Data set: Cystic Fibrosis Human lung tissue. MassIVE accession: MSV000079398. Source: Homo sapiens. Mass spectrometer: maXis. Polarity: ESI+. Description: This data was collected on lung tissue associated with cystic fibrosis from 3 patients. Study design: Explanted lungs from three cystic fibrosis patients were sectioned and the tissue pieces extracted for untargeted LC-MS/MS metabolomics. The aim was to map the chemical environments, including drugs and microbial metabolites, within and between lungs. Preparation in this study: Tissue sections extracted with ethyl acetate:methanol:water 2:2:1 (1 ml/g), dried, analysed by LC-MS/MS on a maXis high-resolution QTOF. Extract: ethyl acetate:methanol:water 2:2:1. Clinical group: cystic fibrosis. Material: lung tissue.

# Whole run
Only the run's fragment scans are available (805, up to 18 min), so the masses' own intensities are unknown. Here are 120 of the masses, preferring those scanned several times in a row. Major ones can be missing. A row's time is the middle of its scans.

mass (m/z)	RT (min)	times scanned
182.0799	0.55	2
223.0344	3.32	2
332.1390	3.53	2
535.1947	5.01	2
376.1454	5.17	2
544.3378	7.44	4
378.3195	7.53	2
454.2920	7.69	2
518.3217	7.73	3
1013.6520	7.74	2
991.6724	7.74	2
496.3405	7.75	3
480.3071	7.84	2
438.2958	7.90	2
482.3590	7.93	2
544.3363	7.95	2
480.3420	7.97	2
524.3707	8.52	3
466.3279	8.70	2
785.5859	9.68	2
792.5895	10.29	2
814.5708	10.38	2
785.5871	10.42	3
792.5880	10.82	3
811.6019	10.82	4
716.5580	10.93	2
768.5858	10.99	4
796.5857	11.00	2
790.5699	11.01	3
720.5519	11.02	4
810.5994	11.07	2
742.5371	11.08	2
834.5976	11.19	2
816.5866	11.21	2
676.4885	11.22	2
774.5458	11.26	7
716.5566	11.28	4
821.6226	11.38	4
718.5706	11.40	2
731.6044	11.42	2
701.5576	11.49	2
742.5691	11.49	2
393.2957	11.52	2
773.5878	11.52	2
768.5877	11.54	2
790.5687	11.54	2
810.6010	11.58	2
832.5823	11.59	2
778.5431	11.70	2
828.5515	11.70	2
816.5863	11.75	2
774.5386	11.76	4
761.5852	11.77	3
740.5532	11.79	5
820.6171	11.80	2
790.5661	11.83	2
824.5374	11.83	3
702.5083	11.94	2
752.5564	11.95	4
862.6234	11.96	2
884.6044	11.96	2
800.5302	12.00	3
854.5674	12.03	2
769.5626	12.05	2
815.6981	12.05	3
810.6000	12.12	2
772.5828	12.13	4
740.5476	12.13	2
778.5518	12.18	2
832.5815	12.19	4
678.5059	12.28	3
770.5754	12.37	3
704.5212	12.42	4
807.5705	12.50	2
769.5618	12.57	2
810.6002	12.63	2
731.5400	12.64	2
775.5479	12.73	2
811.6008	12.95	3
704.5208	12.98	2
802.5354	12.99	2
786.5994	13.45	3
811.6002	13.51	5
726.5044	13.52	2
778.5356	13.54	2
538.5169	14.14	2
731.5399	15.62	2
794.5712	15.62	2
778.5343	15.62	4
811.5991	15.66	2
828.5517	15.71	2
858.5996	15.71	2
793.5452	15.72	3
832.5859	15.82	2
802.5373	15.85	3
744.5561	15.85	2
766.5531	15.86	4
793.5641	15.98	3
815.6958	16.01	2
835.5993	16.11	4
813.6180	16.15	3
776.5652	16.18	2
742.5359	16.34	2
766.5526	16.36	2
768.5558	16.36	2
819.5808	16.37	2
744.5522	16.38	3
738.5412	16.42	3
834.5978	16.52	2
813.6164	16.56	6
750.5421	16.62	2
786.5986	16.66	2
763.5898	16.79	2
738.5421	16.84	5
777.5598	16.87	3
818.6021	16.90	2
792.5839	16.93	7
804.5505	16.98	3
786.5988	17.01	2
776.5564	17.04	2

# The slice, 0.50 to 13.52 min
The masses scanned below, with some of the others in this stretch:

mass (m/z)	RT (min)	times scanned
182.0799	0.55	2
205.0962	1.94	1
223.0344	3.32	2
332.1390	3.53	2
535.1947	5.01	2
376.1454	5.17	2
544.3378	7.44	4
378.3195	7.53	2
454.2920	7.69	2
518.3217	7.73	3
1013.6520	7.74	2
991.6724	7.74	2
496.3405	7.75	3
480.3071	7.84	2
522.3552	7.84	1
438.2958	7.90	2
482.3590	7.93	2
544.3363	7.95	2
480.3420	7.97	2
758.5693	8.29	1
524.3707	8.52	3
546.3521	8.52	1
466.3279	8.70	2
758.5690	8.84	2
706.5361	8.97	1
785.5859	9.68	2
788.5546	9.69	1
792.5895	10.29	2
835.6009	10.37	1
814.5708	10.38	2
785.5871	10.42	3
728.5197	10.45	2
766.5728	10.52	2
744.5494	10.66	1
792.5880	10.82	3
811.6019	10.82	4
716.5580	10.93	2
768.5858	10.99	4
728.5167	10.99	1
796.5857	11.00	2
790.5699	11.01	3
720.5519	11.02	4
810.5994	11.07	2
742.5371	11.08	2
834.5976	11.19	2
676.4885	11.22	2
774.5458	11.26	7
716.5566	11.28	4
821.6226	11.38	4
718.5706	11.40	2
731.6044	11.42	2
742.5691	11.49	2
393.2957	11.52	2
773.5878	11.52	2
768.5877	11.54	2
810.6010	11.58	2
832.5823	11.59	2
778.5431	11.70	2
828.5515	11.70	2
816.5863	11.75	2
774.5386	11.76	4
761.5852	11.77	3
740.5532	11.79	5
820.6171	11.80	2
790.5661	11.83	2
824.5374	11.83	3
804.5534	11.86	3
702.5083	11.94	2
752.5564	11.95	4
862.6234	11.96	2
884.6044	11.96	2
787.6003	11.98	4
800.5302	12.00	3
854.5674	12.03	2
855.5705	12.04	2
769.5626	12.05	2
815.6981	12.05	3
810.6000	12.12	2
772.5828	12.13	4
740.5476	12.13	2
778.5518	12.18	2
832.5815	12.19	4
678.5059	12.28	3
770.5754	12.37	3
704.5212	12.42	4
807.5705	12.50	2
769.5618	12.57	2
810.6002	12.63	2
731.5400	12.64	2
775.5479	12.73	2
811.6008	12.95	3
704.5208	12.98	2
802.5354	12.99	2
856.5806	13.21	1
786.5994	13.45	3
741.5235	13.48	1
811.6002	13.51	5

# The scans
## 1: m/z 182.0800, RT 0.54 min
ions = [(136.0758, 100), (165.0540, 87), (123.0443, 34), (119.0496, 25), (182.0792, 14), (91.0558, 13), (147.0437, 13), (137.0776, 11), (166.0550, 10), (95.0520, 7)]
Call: Composition C9H12NO3+; not identified further.
Annotated peaks:
- m/z 119.0496 C8H7O+ (CH5NO2 lost)
- m/z 123.0443 C7H7O2+ (C2H5NO lost)
- m/z 136.0758 C8H10NO+ (CH2O2 lost)
- m/z 147.0437 C9H7O2+ (H2O + NH3 lost)
- m/z 165.0540 C9H9O3+ (NH3 lost)
- m/z 182.0792 C9H12NO3+ precursor

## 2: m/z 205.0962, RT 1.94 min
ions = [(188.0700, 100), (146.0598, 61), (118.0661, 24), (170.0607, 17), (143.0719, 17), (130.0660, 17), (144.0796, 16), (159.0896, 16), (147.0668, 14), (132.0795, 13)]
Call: Level 2: Tryptophan | C11H12N2O2 | [M+H]+ | NC(Cc1c[nH]c2ccccc12)C(=O)O.
Annotated peaks:
- m/z 118.0661 C8H8N+ (*c1c[nH]c2ccccc12)
- m/z 130.0660 C9H8N+ indolylmethyl (quinolinium)
- m/z 132.0795 C9H10N+ (*Cc1c[nH]c2ccccc12)
- m/z 144.0796 C10H10N+ (CH3NO2 lost)
- m/z 146.0598 C9H8NO+ (C2H5NO lost)
- m/z 170.0607 C11H8NO+ (H2O + NH3 lost)
- m/z 188.0700 C11H10NO2+ (NH3 lost)

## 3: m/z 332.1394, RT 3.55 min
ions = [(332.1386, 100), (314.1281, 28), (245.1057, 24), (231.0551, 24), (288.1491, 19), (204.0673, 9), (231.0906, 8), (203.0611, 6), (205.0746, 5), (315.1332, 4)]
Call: Ion C17H19FN3O3+, likely [M+H]+ of C17H18FN3O3; structure open.
Annotated peaks:
- m/z 204.0673 C11H10NO3+ (C6H9FN2 lost)
- m/z 205.0746 C14H9N2+
- m/z 231.0551 C12H8FN2O2+ (C5H11NO lost)
- m/z 231.0906 C16H11N2+
- m/z 245.1057 C17H13N2+
- m/z 288.1491 C16H19FN3O+ (CO2 lost)
- m/z 314.1281 C17H17FN3O2+ (H2O lost)
- m/z 332.1386 C17H19FN3O3+ precursor

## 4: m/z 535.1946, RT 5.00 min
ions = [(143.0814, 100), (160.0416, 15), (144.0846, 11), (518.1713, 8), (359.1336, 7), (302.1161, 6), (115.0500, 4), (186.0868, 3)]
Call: C23H27N5O7S, seen as [M+NH4]+. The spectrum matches piperacillin, CCN1CCN(C(=O)NC(C(=O)NC2C(=O)N3C2SC(C)(C)C3C(=O)O)c2ccccc2)C(=O)C1=O (MSI level 2).
Annotated peaks:
- m/z 115.0500 C4H7N2O2+
- m/z 143.0814 C6H11N2O2+ (*N1CCN(CC)C(=O)C1=O)
- m/z 186.0868 C7H12N3O3+ (*NC(=O)N1CCN(CC)C(=O)C1=O)

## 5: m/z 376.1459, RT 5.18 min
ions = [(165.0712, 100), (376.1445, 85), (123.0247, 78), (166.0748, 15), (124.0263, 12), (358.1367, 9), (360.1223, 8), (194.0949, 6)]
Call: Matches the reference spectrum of Haloperidol. Formula C21H23ClFNO2, ion [M+H]+, structure O=C(CCCN1CCC(O)(c2ccc(Cl)cc2)CC1)c1ccc(F)cc1.
Annotated peaks:
- m/z 123.0247 C7H4FO+ (*C(=O)c1ccc(F)cc1)
- m/z 358.1367 C21H22ClFNO+ (H2O lost)
- m/z 376.1445 C21H24ClFNO2+ precursor

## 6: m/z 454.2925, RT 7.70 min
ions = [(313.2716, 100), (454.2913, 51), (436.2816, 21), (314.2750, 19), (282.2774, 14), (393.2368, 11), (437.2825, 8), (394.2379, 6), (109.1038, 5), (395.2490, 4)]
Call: Fragments are those of a lysophosphatidylethanolamine. Mass fits LPE 16:0, C21H44NO7P, as [M+H]+.
Annotated peaks:
- m/z 282.2774 C18H36NO+ (C3H9O6P lost)
- m/z 313.2716 C19H37O3+ (C2H8NO4P lost)
- m/z 436.2816 C21H43NO6P+ (H2O lost)
- m/z 454.2913 C21H45NO7P+ precursor

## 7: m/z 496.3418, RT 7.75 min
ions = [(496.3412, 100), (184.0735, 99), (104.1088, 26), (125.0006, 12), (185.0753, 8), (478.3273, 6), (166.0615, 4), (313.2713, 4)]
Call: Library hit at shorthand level: LPC 16:0 | C24H50NO7P | [M+H]+.
Annotated peaks:
- m/z 166.0615 C5H13NO3P+
- m/z 313.2713 C19H37O3+ (C5H14NO4P lost)
- m/z 478.3273 C24H49NO6P+ (H2O lost)
- m/z 496.3412 C24H51NO7P+ precursor

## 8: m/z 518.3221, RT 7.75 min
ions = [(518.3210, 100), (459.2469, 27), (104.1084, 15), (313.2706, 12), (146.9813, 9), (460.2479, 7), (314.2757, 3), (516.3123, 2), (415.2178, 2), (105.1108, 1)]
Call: Elutes with scan 7, and together they fit one molecule, C24H50NO7P, as [M+H]+ there and [M+Na]+ here. [M+Na]+ of LPC 16:0, C24H50NO7P.
Annotated peaks:
- m/z 104.1084 C5H14NO+
- m/z 459.2469 C21H41NaO7P+ (C3H9N lost)
- m/z 518.3210 C24H50NNaO7P+ precursor

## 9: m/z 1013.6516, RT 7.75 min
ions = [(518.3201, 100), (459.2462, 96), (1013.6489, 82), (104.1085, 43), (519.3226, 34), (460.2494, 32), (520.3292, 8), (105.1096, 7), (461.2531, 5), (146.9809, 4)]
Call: Elutes with scan 7, and the two masses fit one molecule, C24H50NO7P, as [M+H]+ there and [2M+Na]+ here. The ion is then C48H100N2NaO14P2+.
Annotated peaks:
- m/z 104.1085 C5H14NO+
- m/z 1013.6489 C48H100N2NaO14P2+ precursor

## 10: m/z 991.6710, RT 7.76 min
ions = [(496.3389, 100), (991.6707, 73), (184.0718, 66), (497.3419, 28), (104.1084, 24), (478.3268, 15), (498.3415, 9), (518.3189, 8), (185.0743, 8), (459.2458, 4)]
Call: Comes out with scan 7, and the two masses fit one molecule, C24H50NO7P, as [M+H]+ there and [2M+H]+ here. That would make the ion C48H101N2O14P2+.
Annotated peaks:
- m/z 104.1084 C5H14NO+
- m/z 991.6707 C48H101N2O14P2+ precursor

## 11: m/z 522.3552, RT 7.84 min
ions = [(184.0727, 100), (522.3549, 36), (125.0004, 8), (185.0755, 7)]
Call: Composition C26H53NO7P+; not identified further. Class: Glycerophospholipids.

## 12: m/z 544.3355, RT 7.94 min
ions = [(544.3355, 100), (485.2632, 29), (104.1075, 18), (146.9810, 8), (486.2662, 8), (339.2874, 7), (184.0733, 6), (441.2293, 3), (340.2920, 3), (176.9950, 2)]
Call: Ion C26H52NNaO7P+, likely [M+Na]+ of C26H52NO7P; structure open.
Annotated peaks:
- m/z 104.1075 C5H14NO+
- m/z 485.2632 C23H43NaO7P+ (C3H9N lost)
- m/z 544.3355 C26H52NNaO7P+ precursor

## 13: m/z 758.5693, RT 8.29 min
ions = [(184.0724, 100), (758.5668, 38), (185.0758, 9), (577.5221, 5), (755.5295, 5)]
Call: [M+H]+ of PC 34:2, C42H80NO8P (rule-based lipid annotation).

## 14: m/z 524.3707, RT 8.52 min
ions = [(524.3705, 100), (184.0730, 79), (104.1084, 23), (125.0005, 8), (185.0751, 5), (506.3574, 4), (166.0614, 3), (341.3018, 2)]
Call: LPC 18:0, C26H54NO7P, [M+H]+; lysophosphatidylcholine by its class-specific fragments.
Annotated peaks:
- m/z 104.1084 C5H14NO+
- m/z 506.3574 C26H53NO6P+ (H2O lost)
- m/z 524.3705 C26H55NO7P+ precursor

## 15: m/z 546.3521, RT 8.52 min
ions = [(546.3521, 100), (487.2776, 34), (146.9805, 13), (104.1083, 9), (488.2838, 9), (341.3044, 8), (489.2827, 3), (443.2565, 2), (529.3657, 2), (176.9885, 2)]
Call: Elutes with scan 14, and together they fit one molecule, C26H54NO7P, as [M+H]+ there and [M+Na]+ here. Lipid LPC 18:0 (C26H54NO7P, [M+Na]+), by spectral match.
Annotated peaks:
- m/z 104.1083 C5H14NO+
- m/z 341.3044 C21H41O3+
- m/z 487.2776 C23H45NaO7P+ (C3H9N lost)
- m/z 546.3521 C26H54NNaO7P+ precursor

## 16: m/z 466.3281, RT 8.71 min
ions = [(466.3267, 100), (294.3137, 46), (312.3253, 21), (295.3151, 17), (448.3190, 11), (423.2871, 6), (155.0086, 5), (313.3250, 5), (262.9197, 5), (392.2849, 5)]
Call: Ion C23H49NO6P+, likely [M+H]+ of C23H48NO6P; structure open.
Chance of each structure for C23H48NO6P [M+H]+:
- CCCCCCCCC=CCCCCCCCCNCCOP(=O)(O)OCC(O)CO (in silico) 9%
- not listed 91%
Annotated peaks:
- m/z 294.3137 C20H40N+ (C3H9O6P lost)
- m/z 312.3253 C20H42NO+ (C3H7O5P lost)
- m/z 423.2871 C21H44O6P+ (C2H5N lost)
- m/z 448.3190 C23H47NO5P+ (H2O lost)
- m/z 466.3267 C23H49NO6P+ precursor

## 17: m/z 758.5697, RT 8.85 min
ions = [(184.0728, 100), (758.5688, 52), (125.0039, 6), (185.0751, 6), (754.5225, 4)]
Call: [M+H]+ of PC 34:2, C42H80NO8P.

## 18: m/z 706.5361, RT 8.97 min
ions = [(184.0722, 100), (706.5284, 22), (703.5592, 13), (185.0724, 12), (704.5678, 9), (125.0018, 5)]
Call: [M+H]+ of PC 30:0, C38H76NO8P (rule-based lipid annotation).

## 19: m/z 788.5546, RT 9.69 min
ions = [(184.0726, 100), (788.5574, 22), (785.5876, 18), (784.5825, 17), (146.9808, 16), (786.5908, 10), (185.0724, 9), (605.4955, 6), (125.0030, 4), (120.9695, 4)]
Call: Best ion formula, uncertain: C44H80NNaO7P+. Another ion of the same compound would help confirm this.
Annotated peaks:
- m/z 120.9695 C2H2O4P+
- m/z 788.5574 C44H80NNaO7P+ precursor

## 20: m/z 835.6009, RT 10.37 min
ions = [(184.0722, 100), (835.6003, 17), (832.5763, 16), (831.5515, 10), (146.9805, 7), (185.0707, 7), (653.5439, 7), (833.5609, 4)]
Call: Probably PC 40:6, C48H84NO8P, as [M+H]+. The selected precursor is its M+1 isotope peak.

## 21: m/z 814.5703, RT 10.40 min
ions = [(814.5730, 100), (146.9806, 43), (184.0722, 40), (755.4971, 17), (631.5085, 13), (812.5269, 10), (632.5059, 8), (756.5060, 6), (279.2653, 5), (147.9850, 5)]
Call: Best ion formula, uncertain: C46H82NNaO7P+. Another ion of the same compound would help confirm this.
Annotated peaks:
- m/z 279.2653 C17H36NaO+
- m/z 755.4971 C43H73NaO7P+ (C3H9N lost)
- m/z 814.5730 C46H82NNaO7P+ precursor

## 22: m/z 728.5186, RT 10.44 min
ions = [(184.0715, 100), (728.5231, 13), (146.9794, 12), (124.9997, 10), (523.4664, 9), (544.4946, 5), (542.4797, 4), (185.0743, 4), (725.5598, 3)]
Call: Composition C38H76NNaO8P+; not identified further. Another ion of the same compound would help confirm this.

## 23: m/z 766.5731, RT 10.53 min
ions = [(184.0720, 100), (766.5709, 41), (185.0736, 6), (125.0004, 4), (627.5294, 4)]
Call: Composition C44H81NO7P+; not identified further.

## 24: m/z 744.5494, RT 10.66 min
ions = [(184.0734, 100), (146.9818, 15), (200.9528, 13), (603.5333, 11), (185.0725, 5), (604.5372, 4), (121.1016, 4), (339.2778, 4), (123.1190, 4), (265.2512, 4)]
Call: Composition C41H79NO8P+; not identified further.
Annotated peaks:
- m/z 121.1016 C9H13+
- m/z 603.5333 C39H71O4+ (C2H8NO4P lost)

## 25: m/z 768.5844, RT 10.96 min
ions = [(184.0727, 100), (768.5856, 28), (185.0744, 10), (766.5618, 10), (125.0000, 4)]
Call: [M+H]+ of PC O-36:4, C44H82NO7P.

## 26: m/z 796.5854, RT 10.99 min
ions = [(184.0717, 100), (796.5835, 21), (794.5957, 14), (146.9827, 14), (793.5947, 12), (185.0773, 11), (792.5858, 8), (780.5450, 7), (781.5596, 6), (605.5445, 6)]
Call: Composition C45H83NO8P+; not identified further. Class: Glycerophospholipids. A better scan would help confirm this.

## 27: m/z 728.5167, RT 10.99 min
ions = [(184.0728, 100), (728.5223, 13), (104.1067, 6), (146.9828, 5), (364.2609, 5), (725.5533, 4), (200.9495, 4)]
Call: Ion C40H75NO8P+, likely [M+H]+ of C40H74NO8P; structure open. Class: Glycerophospholipids.
Annotated peaks:
- m/z 104.1067 C5H14NO+
- m/z 728.5223 C40H75NO8P+ precursor

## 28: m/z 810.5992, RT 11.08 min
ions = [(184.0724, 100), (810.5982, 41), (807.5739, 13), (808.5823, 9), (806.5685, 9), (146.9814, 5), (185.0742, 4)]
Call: Ion C46H85NO8P+, likely [M+H]+ of C46H84NO8P; structure open. Class: Glycerophospholipids.

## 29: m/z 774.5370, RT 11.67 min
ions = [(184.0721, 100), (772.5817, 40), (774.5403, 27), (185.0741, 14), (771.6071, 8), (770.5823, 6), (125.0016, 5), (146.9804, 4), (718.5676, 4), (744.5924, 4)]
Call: Best ion formula, uncertain: C45H77NO7P+.

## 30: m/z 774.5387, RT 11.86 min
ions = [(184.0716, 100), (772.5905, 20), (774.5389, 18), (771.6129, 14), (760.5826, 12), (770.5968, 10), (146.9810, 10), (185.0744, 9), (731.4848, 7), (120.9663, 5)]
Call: Best ion formula, uncertain: C45H77NO7P+. A better scan would help confirm this.

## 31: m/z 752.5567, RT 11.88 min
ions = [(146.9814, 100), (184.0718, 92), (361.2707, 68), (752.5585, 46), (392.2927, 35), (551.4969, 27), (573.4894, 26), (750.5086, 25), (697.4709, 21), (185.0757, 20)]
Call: Composition C43H79NO7P+; not identified further.
Annotated peaks:
- m/z 573.4894 C37H65O4+ (C6H14NO3P lost)
- m/z 752.5585 C43H79NO7P+ precursor

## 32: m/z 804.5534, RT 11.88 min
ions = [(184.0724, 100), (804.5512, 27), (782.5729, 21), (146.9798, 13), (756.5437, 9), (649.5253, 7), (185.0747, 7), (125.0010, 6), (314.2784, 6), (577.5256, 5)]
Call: Ion C46H79NO8P+, likely [M+H]+ of C46H78NO8P; structure open. A better scan would help confirm this.

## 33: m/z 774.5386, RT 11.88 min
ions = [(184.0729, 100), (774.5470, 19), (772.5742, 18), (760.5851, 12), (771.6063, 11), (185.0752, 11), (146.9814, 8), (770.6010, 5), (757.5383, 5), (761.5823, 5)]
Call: Best ion formula, uncertain: C45H77NO7P+. Class: Glycerophospholipids. A better scan would help confirm this.

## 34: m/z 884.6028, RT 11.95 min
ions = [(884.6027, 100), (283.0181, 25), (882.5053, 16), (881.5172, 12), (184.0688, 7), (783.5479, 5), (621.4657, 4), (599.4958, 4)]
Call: Best ion formula, uncertain: C46H87NNaO13+. A better scan would help confirm this.

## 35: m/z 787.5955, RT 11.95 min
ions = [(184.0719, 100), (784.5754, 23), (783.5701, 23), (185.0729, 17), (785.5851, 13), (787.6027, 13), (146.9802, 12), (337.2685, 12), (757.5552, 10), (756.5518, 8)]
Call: Composition C44H85NO8P+; not identified further. The selected precursor is its M+1 isotope peak.

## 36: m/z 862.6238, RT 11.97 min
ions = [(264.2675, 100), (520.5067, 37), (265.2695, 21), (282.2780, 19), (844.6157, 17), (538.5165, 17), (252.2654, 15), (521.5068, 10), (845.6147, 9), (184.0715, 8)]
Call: Hex2Cer 18:1;O2/16:0, C46H87NO13, [M+H]+ (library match).
Annotated peaks:
- m/z 264.2675 C18H34N+
- m/z 282.2780 C18H36NO+
- m/z 520.5067 C34H66NO2+
- m/z 538.5165 C34H68NO3+
- m/z 844.6157 C46H86NO12+ (H2O lost)

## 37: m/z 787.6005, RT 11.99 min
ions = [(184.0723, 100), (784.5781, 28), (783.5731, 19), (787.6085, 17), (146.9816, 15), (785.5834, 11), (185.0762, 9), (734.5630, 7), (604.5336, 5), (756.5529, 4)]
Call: Composition C44H85NO8P+; not identified further. The selected precursor is its M+1 isotope peak.

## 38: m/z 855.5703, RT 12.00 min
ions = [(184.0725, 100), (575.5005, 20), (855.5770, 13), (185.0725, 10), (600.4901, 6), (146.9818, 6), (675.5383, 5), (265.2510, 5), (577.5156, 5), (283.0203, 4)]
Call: Probably PC 42:10, C50H80NO8P, as [M+H]+. The selected precursor is its M+1 isotope peak.

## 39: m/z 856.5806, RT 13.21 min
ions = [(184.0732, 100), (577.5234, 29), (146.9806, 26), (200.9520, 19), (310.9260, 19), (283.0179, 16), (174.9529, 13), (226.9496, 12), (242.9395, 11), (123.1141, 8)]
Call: Ion C50H83NO8P+, likely [M+H]+ of C50H82NO8P; structure open. Class: Glycerophospholipids.

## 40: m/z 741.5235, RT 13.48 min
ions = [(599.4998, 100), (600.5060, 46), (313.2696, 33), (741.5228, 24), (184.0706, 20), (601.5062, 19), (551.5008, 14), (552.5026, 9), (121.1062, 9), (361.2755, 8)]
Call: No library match. No confident formula.

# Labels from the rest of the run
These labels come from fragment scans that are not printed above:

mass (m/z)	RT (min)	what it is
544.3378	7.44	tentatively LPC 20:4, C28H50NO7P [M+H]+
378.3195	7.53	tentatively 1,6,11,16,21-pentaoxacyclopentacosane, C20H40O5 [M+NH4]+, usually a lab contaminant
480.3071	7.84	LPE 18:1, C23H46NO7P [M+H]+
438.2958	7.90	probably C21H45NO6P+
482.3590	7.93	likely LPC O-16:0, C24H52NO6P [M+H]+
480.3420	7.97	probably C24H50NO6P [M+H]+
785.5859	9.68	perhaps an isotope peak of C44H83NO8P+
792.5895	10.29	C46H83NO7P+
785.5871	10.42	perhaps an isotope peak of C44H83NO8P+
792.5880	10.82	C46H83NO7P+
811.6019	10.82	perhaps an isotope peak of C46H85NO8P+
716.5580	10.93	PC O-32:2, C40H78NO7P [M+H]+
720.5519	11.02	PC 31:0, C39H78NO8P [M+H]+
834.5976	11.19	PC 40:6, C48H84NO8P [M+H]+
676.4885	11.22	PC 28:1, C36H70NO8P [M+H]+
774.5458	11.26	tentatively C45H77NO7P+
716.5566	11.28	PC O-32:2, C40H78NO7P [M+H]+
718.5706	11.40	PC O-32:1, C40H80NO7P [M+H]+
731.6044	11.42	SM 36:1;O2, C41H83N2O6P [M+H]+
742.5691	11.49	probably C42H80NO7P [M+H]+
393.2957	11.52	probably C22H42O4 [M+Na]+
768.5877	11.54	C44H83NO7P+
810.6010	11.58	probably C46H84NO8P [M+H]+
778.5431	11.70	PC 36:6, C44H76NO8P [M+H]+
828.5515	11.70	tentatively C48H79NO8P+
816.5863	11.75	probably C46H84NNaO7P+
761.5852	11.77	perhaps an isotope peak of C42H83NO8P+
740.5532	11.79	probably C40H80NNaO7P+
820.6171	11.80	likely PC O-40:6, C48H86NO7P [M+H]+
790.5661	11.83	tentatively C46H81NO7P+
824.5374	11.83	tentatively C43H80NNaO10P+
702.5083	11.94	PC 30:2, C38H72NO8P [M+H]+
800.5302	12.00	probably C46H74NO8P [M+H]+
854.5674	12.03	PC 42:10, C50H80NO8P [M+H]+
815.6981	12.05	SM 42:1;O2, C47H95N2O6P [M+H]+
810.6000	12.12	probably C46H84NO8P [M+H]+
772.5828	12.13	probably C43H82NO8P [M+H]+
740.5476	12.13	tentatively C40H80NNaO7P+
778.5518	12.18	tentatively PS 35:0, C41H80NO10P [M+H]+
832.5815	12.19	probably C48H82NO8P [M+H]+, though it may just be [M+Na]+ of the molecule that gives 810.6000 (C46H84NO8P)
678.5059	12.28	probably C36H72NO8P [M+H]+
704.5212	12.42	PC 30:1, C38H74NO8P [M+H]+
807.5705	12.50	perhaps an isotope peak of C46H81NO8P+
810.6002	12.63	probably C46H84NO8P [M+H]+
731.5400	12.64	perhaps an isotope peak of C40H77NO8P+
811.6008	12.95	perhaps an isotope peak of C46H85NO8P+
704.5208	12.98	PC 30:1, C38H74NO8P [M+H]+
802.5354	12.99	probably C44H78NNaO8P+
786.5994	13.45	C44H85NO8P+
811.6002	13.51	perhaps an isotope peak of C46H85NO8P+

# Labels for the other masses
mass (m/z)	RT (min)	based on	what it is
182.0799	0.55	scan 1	C9H12NO3+
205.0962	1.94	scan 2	putatively Tryptophan, C11H12N2O2 [M+H]+
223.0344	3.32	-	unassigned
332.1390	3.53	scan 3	probably C17H18FN3O3 [M+H]+
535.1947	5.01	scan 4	putatively piperacillin, C23H27N5O7S [M+NH4]+
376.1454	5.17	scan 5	putatively Haloperidol, C21H23ClFNO2 [M+H]+
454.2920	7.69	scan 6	LPE 16:0, C21H44NO7P [M+H]+
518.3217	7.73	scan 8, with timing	probably [M+Na]+ of the molecule that gives 496.3405 (putatively LPC 16:0)
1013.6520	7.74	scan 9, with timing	probably [2M+Na]+ of the molecule that gives 496.3405 (putatively LPC 16:0)
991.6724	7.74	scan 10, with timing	probably [2M+H]+ of the molecule that gives 496.3405 (putatively LPC 16:0)
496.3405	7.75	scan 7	putatively LPC 16:0, C24H50NO7P [M+H]+
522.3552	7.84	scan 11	C26H53NO7P+
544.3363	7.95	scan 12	probably C26H52NO7P [M+Na]+
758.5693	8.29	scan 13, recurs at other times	PC 34:2, C42H80NO8P [M+H]+ (perhaps background, or a peak's tail)
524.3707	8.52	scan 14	LPC 18:0, C26H54NO7P [M+H]+
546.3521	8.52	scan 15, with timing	probably [M+Na]+ of the molecule that gives 524.3707 (LPC 18:0)
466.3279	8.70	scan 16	probably C23H48NO6P [M+H]+
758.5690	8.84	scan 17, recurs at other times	PC 34:2, C42H80NO8P [M+H]+ (perhaps background, or a peak's tail)
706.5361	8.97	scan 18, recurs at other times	PC 30:0, C38H76NO8P [M+H]+ (perhaps background, or a peak's tail)
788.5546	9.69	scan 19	tentatively C44H80NNaO7P+
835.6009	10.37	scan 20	perhaps an isotope peak of C48H85NO8P+
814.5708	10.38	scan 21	tentatively C46H82NNaO7P+
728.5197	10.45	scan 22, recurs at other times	probably C38H76NNaO8P+ (perhaps background, or a peak's tail)
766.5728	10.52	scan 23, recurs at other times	C44H81NO7P+ (perhaps background, or a peak's tail)
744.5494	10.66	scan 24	C41H79NO8P+
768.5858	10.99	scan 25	PC O-36:4, C44H82NO7P [M+H]+
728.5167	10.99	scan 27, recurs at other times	probably C40H74NO8P [M+H]+ (perhaps background, or a peak's tail)
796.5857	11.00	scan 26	probably C45H83NO8P+
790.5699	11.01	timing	probably [M+Na]+ of the molecule that gives 768.5858 (PC O-36:4)
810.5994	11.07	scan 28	probably C46H84NO8P [M+H]+
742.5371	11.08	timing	probably [M+Na]+ of the molecule that gives 720.5519 (PC 31:0)
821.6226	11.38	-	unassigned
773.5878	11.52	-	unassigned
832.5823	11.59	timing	probably [M+Na]+ of the molecule that gives 810.6010 (C46H84NO8P)
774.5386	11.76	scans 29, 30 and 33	tentatively C45H77NO7P+
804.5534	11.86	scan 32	probably C46H78NO8P [M+H]+
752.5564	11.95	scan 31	C43H79NO7P+
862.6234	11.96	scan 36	putatively Hex2Cer 18:1;O2/16:0, C46H87NO13 [M+H]+
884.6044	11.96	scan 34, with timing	probably [M+Na]+ of the molecule that gives 862.6234 (putatively Hex2Cer 18:1;O2/16:0)
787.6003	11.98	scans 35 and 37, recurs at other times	perhaps an isotope peak of C44H85NO8P+ (perhaps background, or a peak's tail)
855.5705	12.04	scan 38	perhaps an isotope peak of C50H81NO8P+
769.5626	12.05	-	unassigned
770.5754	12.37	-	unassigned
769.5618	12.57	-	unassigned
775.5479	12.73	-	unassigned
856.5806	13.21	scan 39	probably C50H82NO8P [M+H]+
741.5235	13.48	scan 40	unassigned

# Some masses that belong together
- At 7.75 min, 4 masses probably come from one molecule, putatively LPC 16:0 (C24H50NO7P): 496.3405 [M+H]+, 518.3217 [M+Na]+, 991.6724 [2M+H]+ and 1013.6520 [2M+Na]+.
- At 8.52 min, 2 masses probably come from one molecule, LPC 18:0 (C26H54NO7P): 524.3707 [M+H]+ and 546.3521 [M+Na]+.
- At 10.99 min, 2 masses probably come from one molecule, PC O-36:4 (C44H82NO7P): 768.5858 [M+H]+ and 790.5699 [M+Na]+.
- At 11.02 min, 2 masses probably come from one molecule, PC 31:0 (C39H78NO8P): 720.5519 [M+H]+ and 742.5371 [M+Na]+.
- At 11.58 min, 2 masses probably come from one molecule, C46H84NO8P: 810.6010 [M+H]+ and 832.5823 [M+Na]+.
- At 11.96 min, 2 masses probably come from one molecule, putatively Hex2Cer 18:1;O2/16:0 (C46H87NO13): 862.6234 [M+H]+ and 884.6044 [M+Na]+.